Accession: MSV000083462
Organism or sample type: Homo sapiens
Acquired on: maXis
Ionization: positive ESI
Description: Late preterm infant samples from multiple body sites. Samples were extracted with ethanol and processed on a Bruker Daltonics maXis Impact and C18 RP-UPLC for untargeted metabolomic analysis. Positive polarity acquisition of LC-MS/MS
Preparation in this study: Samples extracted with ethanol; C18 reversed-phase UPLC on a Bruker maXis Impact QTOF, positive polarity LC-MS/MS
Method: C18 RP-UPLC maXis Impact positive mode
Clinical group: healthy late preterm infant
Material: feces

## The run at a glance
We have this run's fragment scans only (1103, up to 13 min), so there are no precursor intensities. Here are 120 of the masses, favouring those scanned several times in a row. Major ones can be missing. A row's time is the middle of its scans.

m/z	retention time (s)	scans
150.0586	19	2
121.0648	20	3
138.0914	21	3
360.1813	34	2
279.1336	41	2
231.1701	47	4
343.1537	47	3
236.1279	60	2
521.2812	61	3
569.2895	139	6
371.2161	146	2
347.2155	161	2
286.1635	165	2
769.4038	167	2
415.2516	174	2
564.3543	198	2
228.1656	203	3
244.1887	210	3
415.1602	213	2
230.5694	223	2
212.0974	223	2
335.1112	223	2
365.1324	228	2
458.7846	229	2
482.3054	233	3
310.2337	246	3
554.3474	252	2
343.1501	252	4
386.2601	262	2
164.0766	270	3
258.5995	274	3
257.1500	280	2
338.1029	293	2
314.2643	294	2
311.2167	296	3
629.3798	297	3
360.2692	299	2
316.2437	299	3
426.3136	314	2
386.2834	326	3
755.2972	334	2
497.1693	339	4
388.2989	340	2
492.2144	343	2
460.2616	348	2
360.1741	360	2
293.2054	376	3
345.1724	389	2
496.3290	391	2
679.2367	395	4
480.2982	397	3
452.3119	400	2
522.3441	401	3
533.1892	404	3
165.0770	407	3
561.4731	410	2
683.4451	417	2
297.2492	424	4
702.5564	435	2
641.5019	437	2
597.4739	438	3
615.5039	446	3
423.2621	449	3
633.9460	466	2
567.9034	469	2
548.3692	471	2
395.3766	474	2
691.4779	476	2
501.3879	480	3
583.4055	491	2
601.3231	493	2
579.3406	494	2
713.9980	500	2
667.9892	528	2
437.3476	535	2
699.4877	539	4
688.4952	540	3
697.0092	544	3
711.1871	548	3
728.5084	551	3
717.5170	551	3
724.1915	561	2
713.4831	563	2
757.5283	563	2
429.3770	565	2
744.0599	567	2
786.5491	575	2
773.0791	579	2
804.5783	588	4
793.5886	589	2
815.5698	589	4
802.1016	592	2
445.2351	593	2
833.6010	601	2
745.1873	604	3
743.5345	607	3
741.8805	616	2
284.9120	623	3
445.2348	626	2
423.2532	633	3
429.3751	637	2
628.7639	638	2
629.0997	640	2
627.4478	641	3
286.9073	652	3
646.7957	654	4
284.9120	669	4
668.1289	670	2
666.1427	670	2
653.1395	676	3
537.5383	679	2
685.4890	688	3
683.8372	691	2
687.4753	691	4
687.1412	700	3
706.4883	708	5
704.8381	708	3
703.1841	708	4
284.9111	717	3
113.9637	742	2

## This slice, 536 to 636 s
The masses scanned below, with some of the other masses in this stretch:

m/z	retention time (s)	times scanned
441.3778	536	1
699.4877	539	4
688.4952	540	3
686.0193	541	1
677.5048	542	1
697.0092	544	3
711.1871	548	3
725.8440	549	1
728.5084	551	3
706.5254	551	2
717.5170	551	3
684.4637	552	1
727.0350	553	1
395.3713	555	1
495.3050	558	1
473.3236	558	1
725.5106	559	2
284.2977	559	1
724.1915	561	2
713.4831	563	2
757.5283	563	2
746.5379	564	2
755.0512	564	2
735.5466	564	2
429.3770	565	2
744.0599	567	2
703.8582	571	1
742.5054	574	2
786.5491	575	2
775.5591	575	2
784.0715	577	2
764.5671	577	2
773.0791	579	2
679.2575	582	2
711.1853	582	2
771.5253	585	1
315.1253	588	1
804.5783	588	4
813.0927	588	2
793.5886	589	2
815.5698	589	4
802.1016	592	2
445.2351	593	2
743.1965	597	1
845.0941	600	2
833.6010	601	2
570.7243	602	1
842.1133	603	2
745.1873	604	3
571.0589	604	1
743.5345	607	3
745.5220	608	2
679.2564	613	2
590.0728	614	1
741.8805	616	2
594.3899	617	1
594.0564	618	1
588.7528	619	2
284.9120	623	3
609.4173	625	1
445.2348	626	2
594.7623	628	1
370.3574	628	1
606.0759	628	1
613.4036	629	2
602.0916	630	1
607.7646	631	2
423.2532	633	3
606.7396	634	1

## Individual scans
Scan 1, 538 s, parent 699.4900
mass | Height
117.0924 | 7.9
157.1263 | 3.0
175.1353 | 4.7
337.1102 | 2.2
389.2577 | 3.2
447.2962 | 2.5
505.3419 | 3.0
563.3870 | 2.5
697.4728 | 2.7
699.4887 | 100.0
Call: Ion formula probably C39H72O8P+. This ion alone may not settle the call.

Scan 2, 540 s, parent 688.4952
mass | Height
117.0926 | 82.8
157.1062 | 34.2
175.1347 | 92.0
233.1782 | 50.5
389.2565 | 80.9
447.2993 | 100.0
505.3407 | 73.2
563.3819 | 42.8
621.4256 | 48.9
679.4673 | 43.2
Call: Ion formula probably C37H70NO10+. This ion alone may not settle the call.
Peaks: m/z 389.2565 C20H37O7+; m/z 505.3407 C26H49O9+; m/z 563.3819 C29H55O10+

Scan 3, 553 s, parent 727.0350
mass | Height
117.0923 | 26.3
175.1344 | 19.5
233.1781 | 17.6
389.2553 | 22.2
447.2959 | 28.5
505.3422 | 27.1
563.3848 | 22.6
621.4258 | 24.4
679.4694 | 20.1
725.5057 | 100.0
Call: Fragments with one fitting formula: 117.0923 C6H13O2+. No formula scored well. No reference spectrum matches.

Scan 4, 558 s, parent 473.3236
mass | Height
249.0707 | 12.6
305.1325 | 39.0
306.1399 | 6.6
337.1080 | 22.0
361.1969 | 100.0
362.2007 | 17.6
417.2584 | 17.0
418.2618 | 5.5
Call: C29H46O3P+; most likely C29H45O3P as [M+H]+. No structure assigned. Much of the strong signal is not assigned to this ion.

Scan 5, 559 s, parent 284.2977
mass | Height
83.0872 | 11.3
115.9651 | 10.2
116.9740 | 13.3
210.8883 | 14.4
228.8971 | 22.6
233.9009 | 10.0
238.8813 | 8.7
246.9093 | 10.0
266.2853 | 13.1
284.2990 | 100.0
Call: Losses from the precursor: H2O to 266.2853. No formula scored well. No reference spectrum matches.

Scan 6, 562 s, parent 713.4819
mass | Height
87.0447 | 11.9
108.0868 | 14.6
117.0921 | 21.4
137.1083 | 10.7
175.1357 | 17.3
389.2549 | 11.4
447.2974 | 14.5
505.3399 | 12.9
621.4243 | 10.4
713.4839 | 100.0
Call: Fragments with one fitting formula: 137.1083 C8H13N2+, 87.0447 C4H7O2+. No formula scored well. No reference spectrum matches.

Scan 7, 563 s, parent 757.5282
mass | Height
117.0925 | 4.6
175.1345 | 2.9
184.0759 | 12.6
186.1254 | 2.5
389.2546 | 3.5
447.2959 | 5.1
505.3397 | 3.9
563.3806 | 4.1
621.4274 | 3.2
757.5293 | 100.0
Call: Ion formula probably C42H75N2NaO6P+. This ion alone may not settle the call.
Peaks: m/z 184.0759 C12H10NO+; m/z 757.5293 precursor

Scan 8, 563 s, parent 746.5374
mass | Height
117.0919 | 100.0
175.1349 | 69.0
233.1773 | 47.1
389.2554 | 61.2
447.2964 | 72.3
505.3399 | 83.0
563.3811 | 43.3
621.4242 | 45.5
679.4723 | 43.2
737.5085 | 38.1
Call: Candidate ion formulas, none certain: C40H76NO11+ 0.13. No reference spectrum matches.

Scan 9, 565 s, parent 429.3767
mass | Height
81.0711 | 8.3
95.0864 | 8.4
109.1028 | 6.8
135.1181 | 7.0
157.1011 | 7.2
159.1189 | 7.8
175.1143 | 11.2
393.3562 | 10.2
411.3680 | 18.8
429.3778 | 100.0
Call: Losses from the precursor: H2O to 411.3680, 2 H2O to 393.3562. Fragments with one fitting formula: 135.1181 C10H15+, 95.0864 C7H11+, 81.0711 C6H9+. No formula scored well. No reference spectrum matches.

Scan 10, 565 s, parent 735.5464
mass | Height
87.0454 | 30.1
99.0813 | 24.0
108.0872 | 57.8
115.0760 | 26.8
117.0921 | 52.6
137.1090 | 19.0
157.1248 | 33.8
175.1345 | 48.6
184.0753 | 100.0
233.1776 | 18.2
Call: Ion formula probably C42H76N2O6P+. A better scan would help confirm this.
Peaks: m/z 87.0454 C4H7O2+; m/z 99.0813 C6H11O+; m/z 115.0760 C6H11O2+; m/z 117.0921 C6H13O2+; m/z 184.0753 C12H10NO+

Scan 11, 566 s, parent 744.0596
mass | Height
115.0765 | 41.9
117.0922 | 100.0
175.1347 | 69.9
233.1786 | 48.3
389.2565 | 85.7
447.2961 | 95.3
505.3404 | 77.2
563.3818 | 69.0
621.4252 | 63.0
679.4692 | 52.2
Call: Fragments with one fitting formula: 117.0922 C6H13O2+, 115.0765 C6H11O2+. No formula scored well. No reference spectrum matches.

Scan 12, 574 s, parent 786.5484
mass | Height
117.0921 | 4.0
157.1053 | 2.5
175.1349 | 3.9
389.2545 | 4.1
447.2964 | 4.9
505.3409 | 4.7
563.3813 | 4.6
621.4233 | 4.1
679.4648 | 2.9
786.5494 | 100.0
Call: No formula scored well. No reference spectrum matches.

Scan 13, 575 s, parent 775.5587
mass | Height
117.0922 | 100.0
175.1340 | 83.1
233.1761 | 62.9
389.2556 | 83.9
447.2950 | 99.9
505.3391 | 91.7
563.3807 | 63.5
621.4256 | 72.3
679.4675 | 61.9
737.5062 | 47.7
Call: Fragments with one fitting formula: 117.0922 C6H13O2+. No formula scored well. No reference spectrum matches.

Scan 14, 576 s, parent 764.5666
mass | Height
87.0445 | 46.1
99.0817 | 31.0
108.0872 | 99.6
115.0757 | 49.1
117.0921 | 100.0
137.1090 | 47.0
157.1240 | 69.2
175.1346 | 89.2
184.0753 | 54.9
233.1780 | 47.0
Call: Fragments with one fitting formula: 99.0817 C6H11O+, 87.0445 C4H7O2+. No formula scored well. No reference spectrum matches.

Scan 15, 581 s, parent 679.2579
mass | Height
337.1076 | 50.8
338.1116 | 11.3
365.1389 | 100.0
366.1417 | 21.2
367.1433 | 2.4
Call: Candidate ion formulas, none certain: C33H43O15+ 0.46. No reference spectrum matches.

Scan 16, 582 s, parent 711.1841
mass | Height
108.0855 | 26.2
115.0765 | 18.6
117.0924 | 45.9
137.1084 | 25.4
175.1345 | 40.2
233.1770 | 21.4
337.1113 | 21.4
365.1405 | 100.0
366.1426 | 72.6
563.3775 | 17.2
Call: Fragments with one fitting formula: 137.1084 C8H13N2+, 117.0924 C6H13O2+, 115.0765 C6H11O2+. No formula scored well. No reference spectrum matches.

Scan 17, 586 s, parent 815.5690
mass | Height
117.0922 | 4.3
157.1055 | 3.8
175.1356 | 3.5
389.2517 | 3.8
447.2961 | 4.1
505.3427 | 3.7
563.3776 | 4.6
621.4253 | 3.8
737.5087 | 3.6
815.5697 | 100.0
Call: Fragments with one fitting formula: 117.0922 C6H13O2+. No formula scored well. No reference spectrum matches.

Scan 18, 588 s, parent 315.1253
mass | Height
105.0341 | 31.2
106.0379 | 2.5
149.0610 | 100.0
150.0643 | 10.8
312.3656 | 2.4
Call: Likely Diethylene glycol dibenzoate, O=C(OCCOCCOC(=O)c1ccccc1)c1ccccc1 or a close isomer (C18H18O5, [M+H]+).
Structure candidates for C18H18O5 [M+H]+, most likely first: Diethylene glycol dibenzoate, O=C(OCCOCCOC(=O)c1ccccc1)c1ccccc1 (0.45); other (0.55)
Peaks: m/z 105.0341 C7H5O+; m/z 149.0610 C9H9O2+

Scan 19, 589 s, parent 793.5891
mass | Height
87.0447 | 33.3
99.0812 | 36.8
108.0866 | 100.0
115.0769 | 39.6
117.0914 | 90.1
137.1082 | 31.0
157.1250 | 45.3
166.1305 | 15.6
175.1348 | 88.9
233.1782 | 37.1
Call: Fragments with one fitting formula: 137.1082 C8H13N2+, 115.0769 C6H11O2+, 87.0447 C4H7O2+. No formula scored well. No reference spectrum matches.

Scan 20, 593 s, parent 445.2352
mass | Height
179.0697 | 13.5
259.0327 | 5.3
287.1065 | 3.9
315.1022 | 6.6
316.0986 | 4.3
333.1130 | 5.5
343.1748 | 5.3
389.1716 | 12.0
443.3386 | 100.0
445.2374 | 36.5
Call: Ion formula probably C20H39NaO7P+. A better scan would help confirm this. Much of the strong signal is not assigned to this ion.

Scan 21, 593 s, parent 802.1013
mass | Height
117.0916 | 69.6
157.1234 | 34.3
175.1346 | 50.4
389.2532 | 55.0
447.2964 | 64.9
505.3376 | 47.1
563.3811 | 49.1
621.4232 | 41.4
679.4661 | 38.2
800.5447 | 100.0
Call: Fragments with one fitting formula: 157.1234 C9H17O2+. No formula scored well. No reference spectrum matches.

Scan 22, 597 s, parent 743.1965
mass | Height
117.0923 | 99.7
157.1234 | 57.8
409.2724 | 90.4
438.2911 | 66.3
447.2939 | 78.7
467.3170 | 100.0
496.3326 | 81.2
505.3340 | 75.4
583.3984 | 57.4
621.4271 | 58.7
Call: Fragments with one fitting formula: 157.1234 C9H17O2+, 117.0923 C6H13O2+. No formula scored well. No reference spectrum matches.

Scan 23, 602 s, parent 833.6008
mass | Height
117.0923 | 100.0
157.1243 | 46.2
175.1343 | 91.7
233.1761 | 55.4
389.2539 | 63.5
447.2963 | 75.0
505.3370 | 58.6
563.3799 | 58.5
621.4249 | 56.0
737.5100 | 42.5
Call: Fragments with one fitting formula: 117.0923 C6H13O2+. No formula scored well. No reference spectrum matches.

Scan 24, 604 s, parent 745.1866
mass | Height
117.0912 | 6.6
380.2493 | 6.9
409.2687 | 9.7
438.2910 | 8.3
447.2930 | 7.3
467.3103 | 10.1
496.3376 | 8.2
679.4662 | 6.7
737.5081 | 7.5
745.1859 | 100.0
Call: No formula scored well. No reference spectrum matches.

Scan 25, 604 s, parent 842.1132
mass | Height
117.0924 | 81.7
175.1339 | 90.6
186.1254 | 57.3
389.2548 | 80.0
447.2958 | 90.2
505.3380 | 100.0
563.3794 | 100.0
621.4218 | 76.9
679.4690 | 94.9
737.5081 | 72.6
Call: Fragments with one fitting formula: 117.0924 C6H13O2+. No formula scored well. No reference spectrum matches.

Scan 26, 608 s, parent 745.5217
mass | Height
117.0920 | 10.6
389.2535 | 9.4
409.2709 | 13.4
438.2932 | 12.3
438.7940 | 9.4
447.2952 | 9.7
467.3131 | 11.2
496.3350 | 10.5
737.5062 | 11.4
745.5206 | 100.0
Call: No formula scored well. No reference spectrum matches.

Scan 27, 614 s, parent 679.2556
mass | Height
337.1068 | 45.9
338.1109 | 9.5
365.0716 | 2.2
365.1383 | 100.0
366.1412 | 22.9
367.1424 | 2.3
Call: Candidate ion formulas, none certain: C31H44NaO15+ 0.11. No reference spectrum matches.

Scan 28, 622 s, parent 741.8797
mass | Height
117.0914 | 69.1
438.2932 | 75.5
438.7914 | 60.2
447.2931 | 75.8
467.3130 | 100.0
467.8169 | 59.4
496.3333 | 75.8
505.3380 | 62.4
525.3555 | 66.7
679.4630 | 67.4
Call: No formula scored well. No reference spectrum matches.

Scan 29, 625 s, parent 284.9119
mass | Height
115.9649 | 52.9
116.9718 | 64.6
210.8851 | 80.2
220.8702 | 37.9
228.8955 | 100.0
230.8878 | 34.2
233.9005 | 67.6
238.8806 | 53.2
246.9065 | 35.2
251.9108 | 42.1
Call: Likely inorganic or metal-containing ion.

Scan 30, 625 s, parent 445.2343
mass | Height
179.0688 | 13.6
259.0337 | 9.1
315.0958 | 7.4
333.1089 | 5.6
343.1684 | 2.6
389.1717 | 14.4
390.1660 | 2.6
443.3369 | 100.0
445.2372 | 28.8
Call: Ion formula probably C20H39NaO7P+. A better scan would help confirm this. Much of the strong signal is not assigned to this ion.

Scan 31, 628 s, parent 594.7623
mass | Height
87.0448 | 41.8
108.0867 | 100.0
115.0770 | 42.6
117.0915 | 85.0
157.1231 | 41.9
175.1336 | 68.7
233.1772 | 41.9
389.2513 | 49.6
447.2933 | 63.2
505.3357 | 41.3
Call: Fragments with one fitting formula: 87.0448 C4H7O2+. No formula scored well. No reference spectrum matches.

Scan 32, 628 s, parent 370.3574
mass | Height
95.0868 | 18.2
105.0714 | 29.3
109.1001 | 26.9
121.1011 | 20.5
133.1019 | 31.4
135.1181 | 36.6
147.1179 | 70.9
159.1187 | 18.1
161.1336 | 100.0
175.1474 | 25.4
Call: Ion formula probably C27H45+. What was isolated is the M+1 isotope of that ion.

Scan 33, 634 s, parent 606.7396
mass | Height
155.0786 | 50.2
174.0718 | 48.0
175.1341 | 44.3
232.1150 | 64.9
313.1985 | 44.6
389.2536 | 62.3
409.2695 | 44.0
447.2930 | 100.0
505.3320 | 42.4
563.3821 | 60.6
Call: No formula scored well. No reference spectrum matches.

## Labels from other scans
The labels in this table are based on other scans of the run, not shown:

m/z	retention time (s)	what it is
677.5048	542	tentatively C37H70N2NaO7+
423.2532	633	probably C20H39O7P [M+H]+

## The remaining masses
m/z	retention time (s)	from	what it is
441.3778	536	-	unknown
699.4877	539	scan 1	tentatively C39H72O8P+
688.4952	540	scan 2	tentatively C37H70NO10+
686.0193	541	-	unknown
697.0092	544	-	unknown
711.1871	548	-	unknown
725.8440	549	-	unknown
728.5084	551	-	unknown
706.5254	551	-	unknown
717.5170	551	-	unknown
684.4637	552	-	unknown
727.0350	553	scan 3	unknown
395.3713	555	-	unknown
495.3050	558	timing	probably [M+Na]+ of the molecule that gives 473.3236 (C29H45O3P)
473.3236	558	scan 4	probably C29H45O3P [M+H]+ (the spectrum may be mixed)
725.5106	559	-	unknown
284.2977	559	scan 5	unknown
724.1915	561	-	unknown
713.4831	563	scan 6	unknown
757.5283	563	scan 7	tentatively C42H75N2NaO6P+
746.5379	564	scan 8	unknown
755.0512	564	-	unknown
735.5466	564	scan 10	tentatively C42H76N2O6P+
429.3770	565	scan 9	unknown
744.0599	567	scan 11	unknown
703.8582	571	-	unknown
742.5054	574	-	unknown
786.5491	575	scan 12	unknown
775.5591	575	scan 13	unknown
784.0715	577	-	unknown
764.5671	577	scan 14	unknown
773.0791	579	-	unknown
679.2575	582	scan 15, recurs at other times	unknown (perhaps background, or a peak's tail)
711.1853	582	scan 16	unknown
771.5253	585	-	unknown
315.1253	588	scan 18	likely Diethylene glycol dibenzoate or an isomer, C18H18O5 [M+H]+, usually a lab contaminant
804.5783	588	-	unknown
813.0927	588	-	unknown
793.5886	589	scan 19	unknown
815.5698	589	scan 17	unknown
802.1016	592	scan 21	unknown
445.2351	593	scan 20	tentatively C20H39NaO7P+ (the spectrum may be mixed)
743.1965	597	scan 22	unknown
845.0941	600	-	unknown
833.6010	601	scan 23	unknown
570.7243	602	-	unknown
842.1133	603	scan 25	unknown
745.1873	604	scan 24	unknown
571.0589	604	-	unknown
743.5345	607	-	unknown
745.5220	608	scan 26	unknown
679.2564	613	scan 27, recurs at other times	unknown (perhaps background, or a peak's tail)
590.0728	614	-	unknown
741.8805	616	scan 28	unknown
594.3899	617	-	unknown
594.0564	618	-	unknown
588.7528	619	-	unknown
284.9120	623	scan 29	probably an inorganic or metal-containing ion
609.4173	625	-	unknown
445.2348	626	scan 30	tentatively C20H39NaO7P+ (the spectrum may be mixed)
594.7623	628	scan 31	unknown
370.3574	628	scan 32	perhaps an isotope peak of C27H45+
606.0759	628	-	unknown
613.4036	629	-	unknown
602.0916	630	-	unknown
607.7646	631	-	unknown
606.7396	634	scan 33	unknown

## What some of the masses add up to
- At 558 s, 2 masses probably come from one molecule, C29H45O3P: 473.3236 [M+H]+ and 495.3050 [M+Na]+.